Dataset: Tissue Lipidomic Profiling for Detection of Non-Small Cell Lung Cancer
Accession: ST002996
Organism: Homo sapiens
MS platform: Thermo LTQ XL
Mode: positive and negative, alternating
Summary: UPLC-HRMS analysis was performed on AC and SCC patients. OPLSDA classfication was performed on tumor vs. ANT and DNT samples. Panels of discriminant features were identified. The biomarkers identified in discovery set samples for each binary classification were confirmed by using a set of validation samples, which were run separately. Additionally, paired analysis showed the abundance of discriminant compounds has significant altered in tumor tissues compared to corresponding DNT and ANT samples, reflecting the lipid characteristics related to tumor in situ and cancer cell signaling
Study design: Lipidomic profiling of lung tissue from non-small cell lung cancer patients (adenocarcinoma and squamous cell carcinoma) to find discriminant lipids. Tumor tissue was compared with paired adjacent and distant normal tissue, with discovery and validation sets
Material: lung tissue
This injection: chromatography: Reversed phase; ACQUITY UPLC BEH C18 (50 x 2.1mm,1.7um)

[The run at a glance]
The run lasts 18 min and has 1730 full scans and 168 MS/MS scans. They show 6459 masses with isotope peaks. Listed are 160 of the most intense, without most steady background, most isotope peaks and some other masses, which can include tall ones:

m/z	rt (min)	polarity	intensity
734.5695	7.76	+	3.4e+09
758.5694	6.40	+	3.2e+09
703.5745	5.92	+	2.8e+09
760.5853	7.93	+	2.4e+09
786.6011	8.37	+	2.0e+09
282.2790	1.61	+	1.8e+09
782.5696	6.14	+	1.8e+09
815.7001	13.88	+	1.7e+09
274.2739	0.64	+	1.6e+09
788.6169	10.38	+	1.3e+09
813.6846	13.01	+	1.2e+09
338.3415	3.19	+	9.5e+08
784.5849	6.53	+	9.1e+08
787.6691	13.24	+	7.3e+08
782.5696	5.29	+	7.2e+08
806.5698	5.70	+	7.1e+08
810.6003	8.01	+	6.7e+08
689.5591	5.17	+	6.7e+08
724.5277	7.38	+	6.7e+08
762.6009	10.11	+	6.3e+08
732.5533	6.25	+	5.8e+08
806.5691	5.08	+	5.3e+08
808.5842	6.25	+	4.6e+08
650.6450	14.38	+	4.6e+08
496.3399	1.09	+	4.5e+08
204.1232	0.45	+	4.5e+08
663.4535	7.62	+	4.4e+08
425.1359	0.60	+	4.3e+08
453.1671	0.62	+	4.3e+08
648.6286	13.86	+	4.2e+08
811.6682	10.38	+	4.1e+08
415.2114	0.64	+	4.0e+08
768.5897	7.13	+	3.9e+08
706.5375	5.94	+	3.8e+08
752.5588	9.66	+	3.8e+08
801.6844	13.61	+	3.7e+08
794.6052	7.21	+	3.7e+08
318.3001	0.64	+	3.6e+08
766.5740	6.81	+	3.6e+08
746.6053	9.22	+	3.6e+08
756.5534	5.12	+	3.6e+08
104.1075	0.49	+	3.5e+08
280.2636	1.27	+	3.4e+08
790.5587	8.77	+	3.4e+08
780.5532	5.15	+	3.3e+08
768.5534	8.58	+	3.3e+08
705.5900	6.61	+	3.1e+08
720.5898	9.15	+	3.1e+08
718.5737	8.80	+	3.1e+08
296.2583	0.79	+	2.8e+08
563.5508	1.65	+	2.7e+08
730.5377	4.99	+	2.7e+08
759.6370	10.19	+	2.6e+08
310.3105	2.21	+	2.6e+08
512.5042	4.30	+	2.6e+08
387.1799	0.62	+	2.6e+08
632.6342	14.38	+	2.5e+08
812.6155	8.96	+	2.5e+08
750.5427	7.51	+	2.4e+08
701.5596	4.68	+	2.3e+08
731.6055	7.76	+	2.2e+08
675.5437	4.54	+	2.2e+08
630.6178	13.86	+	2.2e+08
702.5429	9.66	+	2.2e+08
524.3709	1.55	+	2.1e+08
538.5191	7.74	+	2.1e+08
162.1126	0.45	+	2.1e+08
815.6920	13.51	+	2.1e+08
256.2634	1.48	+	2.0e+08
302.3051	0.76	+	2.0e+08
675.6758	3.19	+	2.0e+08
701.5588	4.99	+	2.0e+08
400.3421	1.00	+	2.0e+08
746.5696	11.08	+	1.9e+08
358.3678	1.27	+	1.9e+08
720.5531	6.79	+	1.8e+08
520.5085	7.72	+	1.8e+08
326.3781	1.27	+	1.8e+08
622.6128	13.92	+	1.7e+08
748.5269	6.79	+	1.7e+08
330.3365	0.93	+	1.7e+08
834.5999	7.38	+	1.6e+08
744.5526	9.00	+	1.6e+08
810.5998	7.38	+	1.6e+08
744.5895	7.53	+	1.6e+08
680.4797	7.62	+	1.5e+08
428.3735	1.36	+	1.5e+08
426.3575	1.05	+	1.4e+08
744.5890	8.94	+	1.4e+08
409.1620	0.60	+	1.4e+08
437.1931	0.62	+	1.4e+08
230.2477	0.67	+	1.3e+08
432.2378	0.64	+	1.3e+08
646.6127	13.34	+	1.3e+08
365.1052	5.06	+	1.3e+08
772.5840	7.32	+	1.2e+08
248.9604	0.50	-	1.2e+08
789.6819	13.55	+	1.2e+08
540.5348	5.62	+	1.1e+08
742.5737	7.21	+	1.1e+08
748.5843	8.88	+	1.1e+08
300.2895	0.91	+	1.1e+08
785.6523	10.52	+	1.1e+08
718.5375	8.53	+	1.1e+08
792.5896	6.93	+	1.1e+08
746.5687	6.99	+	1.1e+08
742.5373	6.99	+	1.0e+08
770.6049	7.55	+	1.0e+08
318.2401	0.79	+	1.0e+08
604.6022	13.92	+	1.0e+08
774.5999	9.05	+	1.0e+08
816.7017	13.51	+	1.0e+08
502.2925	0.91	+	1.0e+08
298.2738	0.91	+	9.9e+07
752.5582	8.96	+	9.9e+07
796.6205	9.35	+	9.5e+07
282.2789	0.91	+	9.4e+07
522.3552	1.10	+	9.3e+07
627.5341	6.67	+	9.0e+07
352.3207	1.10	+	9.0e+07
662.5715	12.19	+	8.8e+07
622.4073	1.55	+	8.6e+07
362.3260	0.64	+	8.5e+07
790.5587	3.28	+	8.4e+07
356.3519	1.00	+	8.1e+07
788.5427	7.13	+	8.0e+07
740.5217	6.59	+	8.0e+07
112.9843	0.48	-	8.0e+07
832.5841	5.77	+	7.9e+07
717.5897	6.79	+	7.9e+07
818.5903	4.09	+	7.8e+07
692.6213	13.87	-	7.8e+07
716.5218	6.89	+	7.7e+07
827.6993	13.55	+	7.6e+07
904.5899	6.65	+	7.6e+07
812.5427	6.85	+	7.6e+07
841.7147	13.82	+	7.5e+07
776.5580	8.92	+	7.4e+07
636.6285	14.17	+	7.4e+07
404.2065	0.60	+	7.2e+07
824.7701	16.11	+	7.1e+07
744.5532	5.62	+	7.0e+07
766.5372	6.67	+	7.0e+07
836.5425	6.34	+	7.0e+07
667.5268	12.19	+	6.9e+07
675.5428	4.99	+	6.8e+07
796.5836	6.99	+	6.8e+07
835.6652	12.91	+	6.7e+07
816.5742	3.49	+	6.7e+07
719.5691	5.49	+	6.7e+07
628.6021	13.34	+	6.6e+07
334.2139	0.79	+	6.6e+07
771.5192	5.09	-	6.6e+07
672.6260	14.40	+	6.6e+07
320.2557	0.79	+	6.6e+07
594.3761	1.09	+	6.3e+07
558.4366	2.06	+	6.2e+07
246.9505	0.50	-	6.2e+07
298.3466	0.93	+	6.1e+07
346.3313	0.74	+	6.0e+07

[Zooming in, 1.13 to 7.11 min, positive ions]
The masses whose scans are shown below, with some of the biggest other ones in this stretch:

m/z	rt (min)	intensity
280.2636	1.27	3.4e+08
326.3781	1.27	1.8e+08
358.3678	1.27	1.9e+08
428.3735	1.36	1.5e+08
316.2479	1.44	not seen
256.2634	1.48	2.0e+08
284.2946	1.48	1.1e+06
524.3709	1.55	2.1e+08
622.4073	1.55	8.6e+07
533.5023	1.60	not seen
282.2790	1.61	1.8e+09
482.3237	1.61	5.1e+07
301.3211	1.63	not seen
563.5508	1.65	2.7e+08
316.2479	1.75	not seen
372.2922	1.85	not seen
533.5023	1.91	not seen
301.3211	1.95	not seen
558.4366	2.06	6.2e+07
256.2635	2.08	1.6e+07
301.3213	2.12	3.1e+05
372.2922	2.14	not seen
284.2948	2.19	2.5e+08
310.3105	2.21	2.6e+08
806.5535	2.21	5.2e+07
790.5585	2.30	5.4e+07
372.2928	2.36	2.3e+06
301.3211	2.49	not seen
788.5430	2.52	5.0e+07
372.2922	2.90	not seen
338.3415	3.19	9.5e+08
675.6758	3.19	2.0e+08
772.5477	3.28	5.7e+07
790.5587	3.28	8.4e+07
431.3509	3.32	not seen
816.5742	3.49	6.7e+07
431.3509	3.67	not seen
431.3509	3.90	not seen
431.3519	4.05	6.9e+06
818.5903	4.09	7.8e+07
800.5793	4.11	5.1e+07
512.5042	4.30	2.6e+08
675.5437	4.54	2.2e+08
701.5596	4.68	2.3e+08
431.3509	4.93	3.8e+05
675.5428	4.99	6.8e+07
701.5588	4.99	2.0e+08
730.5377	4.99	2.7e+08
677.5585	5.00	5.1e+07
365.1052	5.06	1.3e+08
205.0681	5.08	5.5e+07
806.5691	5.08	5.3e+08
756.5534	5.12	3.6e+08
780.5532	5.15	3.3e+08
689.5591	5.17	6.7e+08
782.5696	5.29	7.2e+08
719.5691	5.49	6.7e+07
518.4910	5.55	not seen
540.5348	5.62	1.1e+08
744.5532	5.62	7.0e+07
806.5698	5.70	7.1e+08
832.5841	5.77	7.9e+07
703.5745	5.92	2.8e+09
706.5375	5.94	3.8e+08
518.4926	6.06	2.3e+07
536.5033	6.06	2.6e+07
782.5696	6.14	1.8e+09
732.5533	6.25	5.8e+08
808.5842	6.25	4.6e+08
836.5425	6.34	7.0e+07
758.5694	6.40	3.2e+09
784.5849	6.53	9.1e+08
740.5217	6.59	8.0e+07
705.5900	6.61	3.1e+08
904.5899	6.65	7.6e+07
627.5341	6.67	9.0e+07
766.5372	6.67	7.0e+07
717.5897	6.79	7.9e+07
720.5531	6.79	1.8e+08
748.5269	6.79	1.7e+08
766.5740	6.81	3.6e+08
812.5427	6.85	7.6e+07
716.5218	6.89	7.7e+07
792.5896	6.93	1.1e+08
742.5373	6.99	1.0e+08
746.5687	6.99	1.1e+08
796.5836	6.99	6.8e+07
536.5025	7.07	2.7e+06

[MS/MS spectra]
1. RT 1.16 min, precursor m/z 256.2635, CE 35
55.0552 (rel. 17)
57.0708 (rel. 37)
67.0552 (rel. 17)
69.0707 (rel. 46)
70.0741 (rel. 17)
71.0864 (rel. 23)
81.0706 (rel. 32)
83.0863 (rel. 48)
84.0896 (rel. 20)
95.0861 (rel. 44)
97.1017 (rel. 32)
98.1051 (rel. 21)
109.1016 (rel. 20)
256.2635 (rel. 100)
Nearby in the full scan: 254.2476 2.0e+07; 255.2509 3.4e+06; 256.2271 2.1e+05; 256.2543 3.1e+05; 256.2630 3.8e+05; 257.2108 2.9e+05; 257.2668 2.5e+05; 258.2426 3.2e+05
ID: Low-mass fragments fit 97.1017 C7H13+. No confident formula. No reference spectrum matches. The spectrum may be mixed.

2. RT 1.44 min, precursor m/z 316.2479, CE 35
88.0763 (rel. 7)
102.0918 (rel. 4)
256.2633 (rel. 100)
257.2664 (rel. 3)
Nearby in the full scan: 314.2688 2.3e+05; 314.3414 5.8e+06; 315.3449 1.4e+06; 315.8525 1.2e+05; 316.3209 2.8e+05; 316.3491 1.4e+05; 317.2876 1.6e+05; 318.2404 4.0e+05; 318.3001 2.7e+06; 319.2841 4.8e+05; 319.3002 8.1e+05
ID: Fragment formulas: 102.0918 C5H12NO+, 88.0763 C4H10NO+. Best ion formula, uncertain: C17H34NO4+. (p = 0.61)

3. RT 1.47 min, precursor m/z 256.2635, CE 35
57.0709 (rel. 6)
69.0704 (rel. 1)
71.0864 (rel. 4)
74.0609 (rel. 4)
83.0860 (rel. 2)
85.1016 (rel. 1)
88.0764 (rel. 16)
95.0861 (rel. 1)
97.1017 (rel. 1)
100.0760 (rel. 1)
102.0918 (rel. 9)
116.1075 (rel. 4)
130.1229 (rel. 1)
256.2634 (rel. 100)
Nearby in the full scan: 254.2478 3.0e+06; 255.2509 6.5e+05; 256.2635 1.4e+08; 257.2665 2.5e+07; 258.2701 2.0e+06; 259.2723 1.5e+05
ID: Ion formula C16H34NO+; adduct and structure open. (p = 1.00)

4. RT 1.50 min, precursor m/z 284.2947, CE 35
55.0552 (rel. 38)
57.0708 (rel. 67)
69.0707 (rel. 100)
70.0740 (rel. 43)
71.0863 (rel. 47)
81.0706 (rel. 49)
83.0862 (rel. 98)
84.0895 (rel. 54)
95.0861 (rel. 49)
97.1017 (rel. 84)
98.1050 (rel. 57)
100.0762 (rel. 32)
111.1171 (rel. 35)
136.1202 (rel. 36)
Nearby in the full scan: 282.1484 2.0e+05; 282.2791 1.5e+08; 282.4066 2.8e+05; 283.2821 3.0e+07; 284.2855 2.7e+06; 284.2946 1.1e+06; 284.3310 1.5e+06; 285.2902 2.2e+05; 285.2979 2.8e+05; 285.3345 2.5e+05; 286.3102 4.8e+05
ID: Ion formula C18H38NO+; adduct and structure open. (p = 0.99)

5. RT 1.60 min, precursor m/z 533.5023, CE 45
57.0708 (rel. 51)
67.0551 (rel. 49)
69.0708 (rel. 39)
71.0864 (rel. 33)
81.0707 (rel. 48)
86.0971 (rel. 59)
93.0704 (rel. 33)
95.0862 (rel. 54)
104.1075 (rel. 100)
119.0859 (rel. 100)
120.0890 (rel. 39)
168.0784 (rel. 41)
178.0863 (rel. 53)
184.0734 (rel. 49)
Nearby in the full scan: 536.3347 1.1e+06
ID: Low-mass fragments fit 119.0859 C9H11+, 104.1075 C5H14NO+, 93.0704 C7H9+. Often a marker: 104.1075 (choline); isomers are possible. No confident formula. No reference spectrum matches.

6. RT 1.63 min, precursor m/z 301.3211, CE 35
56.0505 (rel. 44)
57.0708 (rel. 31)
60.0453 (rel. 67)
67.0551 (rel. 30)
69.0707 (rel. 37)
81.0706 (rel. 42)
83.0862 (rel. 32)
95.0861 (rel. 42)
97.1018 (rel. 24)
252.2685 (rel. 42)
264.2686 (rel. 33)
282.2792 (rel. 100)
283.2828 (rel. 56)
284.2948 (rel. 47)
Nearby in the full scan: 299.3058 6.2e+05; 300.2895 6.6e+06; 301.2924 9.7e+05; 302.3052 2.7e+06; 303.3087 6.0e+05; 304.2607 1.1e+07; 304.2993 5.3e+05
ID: Losses from the precursor: NH3 to 284.2948. Low-mass fragments fit 97.1018 C7H13+, 95.0861 C7H11+. No confident formula. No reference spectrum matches.

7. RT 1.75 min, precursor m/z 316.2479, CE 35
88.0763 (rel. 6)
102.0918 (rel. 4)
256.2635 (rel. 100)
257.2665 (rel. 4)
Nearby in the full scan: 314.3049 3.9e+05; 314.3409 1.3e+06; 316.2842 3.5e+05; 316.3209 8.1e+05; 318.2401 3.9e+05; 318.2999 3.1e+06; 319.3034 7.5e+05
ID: Assigned ions: 102.0918 C5H12NO+, 88.0763 C4H10NO+. Best ion formula, uncertain: C17H34NO4+. (p = 0.61)

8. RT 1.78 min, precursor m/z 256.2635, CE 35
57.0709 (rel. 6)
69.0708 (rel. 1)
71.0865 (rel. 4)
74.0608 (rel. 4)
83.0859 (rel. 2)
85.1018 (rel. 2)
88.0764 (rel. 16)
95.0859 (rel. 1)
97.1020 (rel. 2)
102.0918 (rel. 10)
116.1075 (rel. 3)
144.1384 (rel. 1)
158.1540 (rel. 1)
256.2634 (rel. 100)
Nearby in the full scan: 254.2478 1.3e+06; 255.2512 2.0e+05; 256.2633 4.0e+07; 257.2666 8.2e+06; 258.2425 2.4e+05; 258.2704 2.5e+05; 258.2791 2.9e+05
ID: Likely Palmitamide, CCCCCCCCCCCCCCCC(N)=O or a close isomer (C16H33NO, [M+H]+). (p = 0.88)

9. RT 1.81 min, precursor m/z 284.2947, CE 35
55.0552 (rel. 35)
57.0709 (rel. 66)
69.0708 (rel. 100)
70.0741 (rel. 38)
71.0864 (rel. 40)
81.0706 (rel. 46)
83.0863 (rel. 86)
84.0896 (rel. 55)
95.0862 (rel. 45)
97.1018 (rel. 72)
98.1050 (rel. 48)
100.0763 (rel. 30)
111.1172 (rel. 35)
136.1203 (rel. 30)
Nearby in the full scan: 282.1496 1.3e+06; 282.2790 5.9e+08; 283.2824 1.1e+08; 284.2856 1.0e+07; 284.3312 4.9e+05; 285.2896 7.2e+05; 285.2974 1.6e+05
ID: Low-mass fragments fit 111.1172 C8H15+, 100.0763 C5H10NO+, 97.1018 C7H13+. No confident formula. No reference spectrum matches. The spectrum may be mixed.

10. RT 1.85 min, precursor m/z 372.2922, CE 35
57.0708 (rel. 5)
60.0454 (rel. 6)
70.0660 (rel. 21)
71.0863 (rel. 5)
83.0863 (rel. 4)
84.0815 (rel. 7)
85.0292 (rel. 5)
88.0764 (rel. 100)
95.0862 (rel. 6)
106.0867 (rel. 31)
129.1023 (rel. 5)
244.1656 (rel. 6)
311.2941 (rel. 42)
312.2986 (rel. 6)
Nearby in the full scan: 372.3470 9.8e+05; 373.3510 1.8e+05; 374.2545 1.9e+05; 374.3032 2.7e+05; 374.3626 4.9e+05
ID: Best ion formula, uncertain: C21H42NO2S+. The call may need more than this one scan. (p = 0.51).
Ranked candidates for C21H41NO2S [M+H]+: CCCCCCCCCCCCCCCCCC1NC(C(=O)O)CS1 (in silico), p=0.10; other, p=0.90

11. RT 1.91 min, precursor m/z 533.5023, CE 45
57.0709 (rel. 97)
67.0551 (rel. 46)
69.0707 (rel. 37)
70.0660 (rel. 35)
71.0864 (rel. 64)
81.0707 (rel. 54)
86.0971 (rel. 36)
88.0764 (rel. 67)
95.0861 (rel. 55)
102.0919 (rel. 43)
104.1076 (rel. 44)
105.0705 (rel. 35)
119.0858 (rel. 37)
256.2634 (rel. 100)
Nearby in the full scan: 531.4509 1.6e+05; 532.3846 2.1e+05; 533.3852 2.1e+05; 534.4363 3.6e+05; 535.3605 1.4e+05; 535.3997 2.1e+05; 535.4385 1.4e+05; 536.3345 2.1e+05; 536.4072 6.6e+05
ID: Low-mass fragments fit 119.0858 C9H11+, 105.0705 C8H9+, 104.1076 C5H14NO+, 102.0919 C5H12NO+, 95.0861 C7H11+. Often a marker: 104.1076 (choline); isomers are possible. No confident formula. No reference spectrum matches.

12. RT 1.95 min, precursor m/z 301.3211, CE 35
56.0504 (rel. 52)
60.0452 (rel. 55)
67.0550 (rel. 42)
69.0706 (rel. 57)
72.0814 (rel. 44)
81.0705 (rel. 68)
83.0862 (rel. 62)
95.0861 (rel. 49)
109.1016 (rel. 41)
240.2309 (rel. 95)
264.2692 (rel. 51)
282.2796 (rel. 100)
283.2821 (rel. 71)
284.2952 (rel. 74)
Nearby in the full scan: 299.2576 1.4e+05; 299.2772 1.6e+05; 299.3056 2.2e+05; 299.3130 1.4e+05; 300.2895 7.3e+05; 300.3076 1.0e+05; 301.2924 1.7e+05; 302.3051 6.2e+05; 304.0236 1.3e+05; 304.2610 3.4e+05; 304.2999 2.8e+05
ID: Losses from the precursor: NH3 to 284.2952. Low-mass fragments fit 95.0861 C7H11+, 83.0862 C6H11+, 81.0705 C6H9+, 72.0814 C4H10N+. Ranked ion formulas (unconfirmed): C18H41N2O+, score 0.68. Top candidate: [M+H]+ of C18H40N2O. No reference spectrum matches.

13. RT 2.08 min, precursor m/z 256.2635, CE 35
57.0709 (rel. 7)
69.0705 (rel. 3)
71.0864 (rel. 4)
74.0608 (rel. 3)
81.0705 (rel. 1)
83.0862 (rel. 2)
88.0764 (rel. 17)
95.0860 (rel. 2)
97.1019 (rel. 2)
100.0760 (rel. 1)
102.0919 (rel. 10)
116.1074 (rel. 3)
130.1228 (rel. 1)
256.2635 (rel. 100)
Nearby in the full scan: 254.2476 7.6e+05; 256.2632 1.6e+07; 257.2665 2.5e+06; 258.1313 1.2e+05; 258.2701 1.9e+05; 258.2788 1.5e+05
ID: Likely Palmitamide, CCCCCCCCCCCCCCCC(N)=O or a close isomer (C16H33NO, [M+H]+). (p = 0.88)

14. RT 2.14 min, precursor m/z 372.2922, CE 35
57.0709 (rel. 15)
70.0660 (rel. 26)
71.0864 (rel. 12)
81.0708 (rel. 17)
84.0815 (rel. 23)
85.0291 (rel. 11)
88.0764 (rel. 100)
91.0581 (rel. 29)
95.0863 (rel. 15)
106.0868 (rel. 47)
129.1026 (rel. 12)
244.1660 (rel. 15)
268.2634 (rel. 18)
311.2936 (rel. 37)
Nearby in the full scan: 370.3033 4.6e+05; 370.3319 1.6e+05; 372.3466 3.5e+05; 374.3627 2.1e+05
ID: Low-mass fragments fit 129.1026 C6H13N2O+, 106.0868 C4H12NO2+. No confident formula. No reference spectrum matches.

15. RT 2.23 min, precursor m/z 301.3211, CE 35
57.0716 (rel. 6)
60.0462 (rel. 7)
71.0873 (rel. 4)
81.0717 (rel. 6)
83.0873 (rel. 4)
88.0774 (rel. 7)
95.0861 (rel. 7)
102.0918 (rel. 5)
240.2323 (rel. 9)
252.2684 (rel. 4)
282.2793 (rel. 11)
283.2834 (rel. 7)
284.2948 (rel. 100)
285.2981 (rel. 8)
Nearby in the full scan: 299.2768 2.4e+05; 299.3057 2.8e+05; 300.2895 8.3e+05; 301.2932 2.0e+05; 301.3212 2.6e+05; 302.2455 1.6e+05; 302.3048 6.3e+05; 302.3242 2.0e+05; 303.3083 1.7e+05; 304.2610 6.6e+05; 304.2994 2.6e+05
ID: Losses from the precursor: NH3 to 284.2948. Low-mass fragments fit 95.0861 C7H11+. No confident formula. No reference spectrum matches.

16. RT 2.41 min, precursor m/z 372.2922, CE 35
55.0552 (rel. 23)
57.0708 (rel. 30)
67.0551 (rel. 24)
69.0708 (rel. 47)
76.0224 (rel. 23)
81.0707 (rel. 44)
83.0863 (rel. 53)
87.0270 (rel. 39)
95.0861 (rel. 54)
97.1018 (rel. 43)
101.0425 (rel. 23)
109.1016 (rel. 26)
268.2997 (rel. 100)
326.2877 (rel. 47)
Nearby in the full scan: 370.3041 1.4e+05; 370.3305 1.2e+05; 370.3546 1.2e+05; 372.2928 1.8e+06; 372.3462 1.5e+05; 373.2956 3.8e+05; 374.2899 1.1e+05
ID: Losses from the precursor: CH2O2 to 326.2877. Best ion formula, uncertain: C21H42NO2S+. The call may need more than this one scan. (p = 0.67).
Ranked candidates for C21H41NO2S [M+H]+: CCCCCCCCCCCCCCCCCC1NC(C(=O)O)CS1 (in silico), p=0.13; other, p=0.87

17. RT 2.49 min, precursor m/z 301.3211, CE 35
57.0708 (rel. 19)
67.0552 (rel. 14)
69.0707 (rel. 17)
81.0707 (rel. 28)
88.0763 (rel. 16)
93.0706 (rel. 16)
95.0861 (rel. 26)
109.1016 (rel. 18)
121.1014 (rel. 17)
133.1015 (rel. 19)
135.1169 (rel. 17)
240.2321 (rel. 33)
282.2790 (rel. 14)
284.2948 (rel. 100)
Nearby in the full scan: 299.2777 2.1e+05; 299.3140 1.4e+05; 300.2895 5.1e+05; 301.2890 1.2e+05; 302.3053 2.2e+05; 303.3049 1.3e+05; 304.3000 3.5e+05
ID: Losses from the precursor: NH3 to 284.2948. Fragments: 284.2948 C18H38NO+, 109.1016 C8H13+, 95.0861 C7H11+, 81.0707 C6H9+. Ion C18H41N2O+, likely [M+NH4]+ of C18H37NO; structure open. (p = 0.82)

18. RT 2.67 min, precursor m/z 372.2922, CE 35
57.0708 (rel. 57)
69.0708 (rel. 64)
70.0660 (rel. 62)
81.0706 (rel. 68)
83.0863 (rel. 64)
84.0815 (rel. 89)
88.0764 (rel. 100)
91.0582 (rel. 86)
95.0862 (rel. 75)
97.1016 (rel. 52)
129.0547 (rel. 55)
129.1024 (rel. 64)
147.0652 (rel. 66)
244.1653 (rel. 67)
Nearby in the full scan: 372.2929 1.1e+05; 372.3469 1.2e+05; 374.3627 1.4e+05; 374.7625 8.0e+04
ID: Best ion formula, uncertain: C21H42NO2S+. The call may need more than this one scan. (p = 0.59) The spectrum may be mixed.
Ranked candidates for C21H41NO2S [M+H]+: CCCCCCCCCCCCCCCCCC1NC(C(=O)O)CS1 (in silico), p=0.11; other, p=0.89

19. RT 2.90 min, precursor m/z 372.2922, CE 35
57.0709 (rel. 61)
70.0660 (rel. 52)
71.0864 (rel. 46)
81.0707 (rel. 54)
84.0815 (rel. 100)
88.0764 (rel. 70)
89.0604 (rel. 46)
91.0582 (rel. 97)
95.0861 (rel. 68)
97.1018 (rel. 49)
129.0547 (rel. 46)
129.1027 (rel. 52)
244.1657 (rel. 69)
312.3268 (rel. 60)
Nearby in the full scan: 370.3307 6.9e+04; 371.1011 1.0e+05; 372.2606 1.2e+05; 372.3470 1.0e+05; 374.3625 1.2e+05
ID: Low-mass fragments fit 129.1027 C6H13N2O+, 129.0547 C6H9O3+, 95.0861 C7H11+. No confident formula. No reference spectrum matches.

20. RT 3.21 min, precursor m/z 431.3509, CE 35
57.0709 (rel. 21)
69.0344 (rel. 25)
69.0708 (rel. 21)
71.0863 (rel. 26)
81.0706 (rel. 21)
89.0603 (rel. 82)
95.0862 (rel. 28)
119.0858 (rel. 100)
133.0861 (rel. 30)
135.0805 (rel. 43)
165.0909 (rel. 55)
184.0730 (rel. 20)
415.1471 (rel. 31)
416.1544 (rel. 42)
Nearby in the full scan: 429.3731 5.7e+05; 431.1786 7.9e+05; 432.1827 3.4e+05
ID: Ion C28H47O3+, likely [M+H]+ of C28H46O3; structure open. (p = 0.73)

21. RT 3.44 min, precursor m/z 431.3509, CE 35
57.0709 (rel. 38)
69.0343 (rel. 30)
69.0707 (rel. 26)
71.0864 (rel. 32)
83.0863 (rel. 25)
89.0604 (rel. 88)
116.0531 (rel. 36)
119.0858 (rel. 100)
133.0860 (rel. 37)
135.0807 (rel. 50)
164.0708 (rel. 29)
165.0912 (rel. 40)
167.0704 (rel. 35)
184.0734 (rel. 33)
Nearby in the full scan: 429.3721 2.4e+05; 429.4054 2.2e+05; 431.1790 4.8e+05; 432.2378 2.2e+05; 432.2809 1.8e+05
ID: Low-mass fragments fit 165.0912 C10H13O2+, 135.0807 C9H11O+, 133.0860 C6H13O3+, 119.0858 C9H11+. Often a marker: 133.0860 (polyethylene glycol unit); isomers are possible. No confident formula. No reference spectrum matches.

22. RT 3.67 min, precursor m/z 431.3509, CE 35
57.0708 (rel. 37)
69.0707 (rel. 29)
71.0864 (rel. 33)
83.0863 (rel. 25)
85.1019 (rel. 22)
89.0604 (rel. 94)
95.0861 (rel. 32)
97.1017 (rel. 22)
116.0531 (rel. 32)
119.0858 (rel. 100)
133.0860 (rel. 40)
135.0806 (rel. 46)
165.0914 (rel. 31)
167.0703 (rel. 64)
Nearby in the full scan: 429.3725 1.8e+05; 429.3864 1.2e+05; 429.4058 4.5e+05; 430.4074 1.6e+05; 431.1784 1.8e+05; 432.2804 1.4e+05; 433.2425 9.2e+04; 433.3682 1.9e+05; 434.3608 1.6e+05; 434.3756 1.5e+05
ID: Low-mass fragments fit 165.0914 C10H13O2+, 135.0806 C9H11O+, 133.0860 C6H13O3+, 119.0858 C9H11+, 95.0861 C7H11+. Often a marker: 133.0860 (polyethylene glycol unit); isomers are possible. No confident formula. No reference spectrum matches.

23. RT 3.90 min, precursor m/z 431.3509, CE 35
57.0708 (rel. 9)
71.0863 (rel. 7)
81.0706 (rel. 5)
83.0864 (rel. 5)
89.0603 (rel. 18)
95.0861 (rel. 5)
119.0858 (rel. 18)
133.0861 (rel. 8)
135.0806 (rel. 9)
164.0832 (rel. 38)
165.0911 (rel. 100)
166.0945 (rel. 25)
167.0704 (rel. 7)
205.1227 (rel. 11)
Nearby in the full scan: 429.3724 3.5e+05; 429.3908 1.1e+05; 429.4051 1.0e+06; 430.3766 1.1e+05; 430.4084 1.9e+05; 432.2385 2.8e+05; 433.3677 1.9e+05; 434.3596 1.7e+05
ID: Ranked ion formulas (unconfirmed): C28H47O3+, score 0.70. Under C28H47O3+: assigned product ions: 205.1227 C13H17O2+, 165.0911 C10H13O2+, 119.0858 C9H11+. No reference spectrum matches.

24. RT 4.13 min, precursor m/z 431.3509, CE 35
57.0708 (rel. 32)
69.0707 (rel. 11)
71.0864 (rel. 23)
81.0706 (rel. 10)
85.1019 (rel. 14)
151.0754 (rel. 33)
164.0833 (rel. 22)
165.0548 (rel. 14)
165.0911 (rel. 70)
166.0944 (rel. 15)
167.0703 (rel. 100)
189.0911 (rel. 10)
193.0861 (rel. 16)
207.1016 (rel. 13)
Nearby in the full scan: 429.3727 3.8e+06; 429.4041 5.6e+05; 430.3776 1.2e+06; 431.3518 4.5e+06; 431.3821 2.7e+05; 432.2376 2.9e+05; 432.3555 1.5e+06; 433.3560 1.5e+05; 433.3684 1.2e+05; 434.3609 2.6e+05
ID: Ranked ion formulas (unconfirmed): C28H47O3+, score 0.64. Under C28H47O3+: fragments: 193.0861 C11H13O3+, 167.0703 C9H11O3+, 165.0911 C10H13O2+, 165.0548 C9H9O3+, 151.0754 C9H11O2+, 71.0864 C5H11+. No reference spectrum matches.

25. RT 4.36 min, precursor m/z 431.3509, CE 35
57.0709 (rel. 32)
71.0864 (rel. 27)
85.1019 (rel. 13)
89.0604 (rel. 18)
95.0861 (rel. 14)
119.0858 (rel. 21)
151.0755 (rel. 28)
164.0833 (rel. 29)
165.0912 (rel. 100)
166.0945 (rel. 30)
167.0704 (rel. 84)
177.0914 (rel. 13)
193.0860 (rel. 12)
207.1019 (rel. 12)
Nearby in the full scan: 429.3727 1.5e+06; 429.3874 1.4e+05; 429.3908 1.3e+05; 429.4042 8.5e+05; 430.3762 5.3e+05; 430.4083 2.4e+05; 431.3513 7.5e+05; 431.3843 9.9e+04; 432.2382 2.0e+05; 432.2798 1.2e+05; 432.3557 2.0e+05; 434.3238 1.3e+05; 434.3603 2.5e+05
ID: Low-mass fragments fit 165.0912 C10H13O2+, 151.0755 C9H11O2+, 119.0858 C9H11+, 95.0861 C7H11+. No confident formula. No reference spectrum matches.

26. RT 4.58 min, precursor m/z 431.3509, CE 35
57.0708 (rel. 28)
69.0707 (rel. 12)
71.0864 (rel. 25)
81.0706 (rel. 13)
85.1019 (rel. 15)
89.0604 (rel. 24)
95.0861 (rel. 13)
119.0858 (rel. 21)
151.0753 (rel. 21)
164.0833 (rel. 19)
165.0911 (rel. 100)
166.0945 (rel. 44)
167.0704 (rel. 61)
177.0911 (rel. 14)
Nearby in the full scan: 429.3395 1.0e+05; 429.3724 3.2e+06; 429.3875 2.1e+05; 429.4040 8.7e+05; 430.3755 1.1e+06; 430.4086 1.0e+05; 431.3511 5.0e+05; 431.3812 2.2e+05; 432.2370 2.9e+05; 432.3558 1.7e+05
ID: Low-mass fragments fit 119.0858 C9H11+, 95.0861 C7H11+. No confident formula. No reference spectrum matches.

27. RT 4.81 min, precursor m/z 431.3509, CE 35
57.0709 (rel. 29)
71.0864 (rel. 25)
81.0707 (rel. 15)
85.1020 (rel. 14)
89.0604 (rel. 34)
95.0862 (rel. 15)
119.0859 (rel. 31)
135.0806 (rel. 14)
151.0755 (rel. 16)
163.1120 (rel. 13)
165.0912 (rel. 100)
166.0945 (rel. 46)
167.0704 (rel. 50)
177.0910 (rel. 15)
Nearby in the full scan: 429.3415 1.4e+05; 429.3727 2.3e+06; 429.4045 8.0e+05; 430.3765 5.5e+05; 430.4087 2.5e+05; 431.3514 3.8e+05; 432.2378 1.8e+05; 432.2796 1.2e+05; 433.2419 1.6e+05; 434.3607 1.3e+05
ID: Low-mass fragments fit 165.0912 C10H13O2+, 151.0755 C9H11O2+, 135.0806 C9H11O+, 119.0859 C9H11+, 95.0862 C7H11+. No confident formula. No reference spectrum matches.

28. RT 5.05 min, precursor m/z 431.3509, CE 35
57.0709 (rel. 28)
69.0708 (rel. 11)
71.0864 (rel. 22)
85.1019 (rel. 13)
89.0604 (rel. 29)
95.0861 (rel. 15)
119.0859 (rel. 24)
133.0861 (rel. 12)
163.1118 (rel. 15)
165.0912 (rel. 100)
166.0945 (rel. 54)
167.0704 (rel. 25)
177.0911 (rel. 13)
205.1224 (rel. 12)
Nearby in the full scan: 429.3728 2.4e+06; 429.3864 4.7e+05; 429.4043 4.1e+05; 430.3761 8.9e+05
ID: Low-mass fragments fit 167.0704 C9H11O3+, 165.0912 C10H13O2+, 163.1118 C11H15O+, 119.0859 C9H11+, 95.0861 C7H11+. No confident formula. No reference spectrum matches.

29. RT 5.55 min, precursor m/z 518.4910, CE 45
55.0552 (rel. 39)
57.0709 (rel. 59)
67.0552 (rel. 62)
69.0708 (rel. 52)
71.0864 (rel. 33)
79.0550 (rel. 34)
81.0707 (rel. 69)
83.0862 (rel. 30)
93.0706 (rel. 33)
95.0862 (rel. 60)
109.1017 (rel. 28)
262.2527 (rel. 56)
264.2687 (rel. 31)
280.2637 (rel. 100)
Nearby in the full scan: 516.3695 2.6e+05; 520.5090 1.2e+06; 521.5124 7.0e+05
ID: Assigned ions: 280.2637 C18H34NO+, 262.2527 C18H32N+, 95.0862 C7H11+, 81.0707 C6H9+. ceramide; Cer 34:2;O2; C34H65NO3; [M+H-H2O]+.

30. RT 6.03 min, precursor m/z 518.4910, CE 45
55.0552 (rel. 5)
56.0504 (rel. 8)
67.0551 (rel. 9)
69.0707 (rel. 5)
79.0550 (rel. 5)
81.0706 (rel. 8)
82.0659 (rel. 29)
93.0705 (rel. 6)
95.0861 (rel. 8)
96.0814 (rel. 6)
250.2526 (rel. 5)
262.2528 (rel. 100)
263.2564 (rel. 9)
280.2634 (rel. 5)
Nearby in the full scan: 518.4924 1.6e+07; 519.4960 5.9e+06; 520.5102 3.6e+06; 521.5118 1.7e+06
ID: Fragment formulas: 262.2528 C18H32N+, 82.0659 C5H8N+, 81.0706 C6H9+, 67.0551 C5H7+. A weak lead: Cer 34:2;O2, C34H65NO3, [M+H-H2O]+. (p = 0.60)

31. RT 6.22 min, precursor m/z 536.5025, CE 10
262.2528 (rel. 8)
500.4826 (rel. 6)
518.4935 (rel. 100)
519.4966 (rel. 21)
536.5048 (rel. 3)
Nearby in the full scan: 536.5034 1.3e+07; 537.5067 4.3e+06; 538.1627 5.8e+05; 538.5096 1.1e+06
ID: Elutes with scan 30, and the two masses fit one molecule, C34H65NO3, as [M+H-H2O]+ there and [M+H]+ here. That would make the ion C34H66NO3+.

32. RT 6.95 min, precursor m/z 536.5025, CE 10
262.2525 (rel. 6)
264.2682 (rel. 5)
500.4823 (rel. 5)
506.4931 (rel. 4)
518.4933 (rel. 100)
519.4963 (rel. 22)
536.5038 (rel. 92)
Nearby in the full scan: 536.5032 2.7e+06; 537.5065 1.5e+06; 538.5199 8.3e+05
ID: Fragment formulas: 518.4933 C34H64NO2+, 262.2525 C18H32N+. Ion C34H66NO3+, likely [M+H]+ of C34H65NO3; structure open. (p = 0.92)

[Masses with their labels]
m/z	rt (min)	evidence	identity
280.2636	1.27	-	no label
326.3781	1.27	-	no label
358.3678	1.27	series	probably an ethoxylated polymer, in a series 44.026 Da apart in neutral mass
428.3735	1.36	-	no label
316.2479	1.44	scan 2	tentatively C17H34NO4+ (not in the survey scan, so doubtful)
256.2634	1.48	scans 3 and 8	likely Palmitamide or an isomer, C16H33NO [M+H]+, usually a lab contaminant
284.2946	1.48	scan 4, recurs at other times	C18H38NO+ (perhaps background, or a peak's tail)
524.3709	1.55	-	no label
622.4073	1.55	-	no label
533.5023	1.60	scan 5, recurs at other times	no label (perhaps background, or a peak's tail)
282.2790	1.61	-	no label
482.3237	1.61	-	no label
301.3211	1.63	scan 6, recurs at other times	no label (perhaps background, or a peak's tail)
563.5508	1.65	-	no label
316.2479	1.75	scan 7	tentatively C17H34NO4+ (not in the survey scan, so doubtful)
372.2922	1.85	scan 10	tentatively C21H42NO2S+ (not in the survey scan, so doubtful)
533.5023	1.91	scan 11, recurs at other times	no label (perhaps background, or a peak's tail)
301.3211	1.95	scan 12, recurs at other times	no label (perhaps background, or a peak's tail)
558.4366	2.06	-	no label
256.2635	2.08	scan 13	likely Palmitamide or an isomer, C16H33NO [M+H]+, usually a lab contaminant
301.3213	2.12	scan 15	no label
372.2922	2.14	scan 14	no label
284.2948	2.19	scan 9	no label
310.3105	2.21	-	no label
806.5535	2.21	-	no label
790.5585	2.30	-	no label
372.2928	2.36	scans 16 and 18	tentatively C21H42NO2S+
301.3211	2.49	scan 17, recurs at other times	probably C18H37NO [M+NH4]+ (not in the survey scan, so doubtful) (perhaps background, or a peak's tail)
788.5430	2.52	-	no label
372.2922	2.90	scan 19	no label
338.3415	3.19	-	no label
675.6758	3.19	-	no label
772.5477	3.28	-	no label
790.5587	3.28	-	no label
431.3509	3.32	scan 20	probably C28H46O3 [M+H]+ (not in the survey scan, so doubtful)
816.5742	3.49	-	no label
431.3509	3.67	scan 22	no label
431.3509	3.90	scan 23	no label
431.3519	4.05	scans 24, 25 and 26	no label
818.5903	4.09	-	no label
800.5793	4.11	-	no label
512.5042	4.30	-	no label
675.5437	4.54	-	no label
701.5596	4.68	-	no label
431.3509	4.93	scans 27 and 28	no label
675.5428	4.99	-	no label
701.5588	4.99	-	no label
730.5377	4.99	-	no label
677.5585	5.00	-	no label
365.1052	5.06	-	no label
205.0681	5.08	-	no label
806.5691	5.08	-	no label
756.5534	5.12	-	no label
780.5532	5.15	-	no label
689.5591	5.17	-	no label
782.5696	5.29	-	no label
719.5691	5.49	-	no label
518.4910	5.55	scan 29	Cer 34:2;O2, C34H65NO3 [M+H-H2O]+ (not in the survey scan, so doubtful)
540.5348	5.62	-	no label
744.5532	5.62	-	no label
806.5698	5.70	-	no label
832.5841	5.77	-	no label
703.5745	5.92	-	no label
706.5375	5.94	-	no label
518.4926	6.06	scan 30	tentatively Cer 34:2;O2, C34H65NO3 [M+H-H2O]+
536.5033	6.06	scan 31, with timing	probably [M+H]+ of the molecule that gives 518.4926 (tentatively Cer 34:2;O2)
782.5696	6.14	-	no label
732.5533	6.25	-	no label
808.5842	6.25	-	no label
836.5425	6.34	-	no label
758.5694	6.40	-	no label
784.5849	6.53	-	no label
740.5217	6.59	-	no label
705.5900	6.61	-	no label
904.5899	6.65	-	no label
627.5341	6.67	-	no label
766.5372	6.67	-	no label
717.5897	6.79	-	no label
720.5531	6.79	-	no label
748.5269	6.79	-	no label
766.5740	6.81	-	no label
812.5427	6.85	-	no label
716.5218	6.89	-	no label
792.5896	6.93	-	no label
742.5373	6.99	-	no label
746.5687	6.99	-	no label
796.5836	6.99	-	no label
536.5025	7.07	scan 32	probably C34H65NO3 [M+H]+

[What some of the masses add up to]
- At 6.06 min, 2 masses probably come from one molecule, tentatively Cer 34:2;O2 (C34H65NO3): 518.4926 [M+H-H2O]+ and 536.5033 [M+H]+.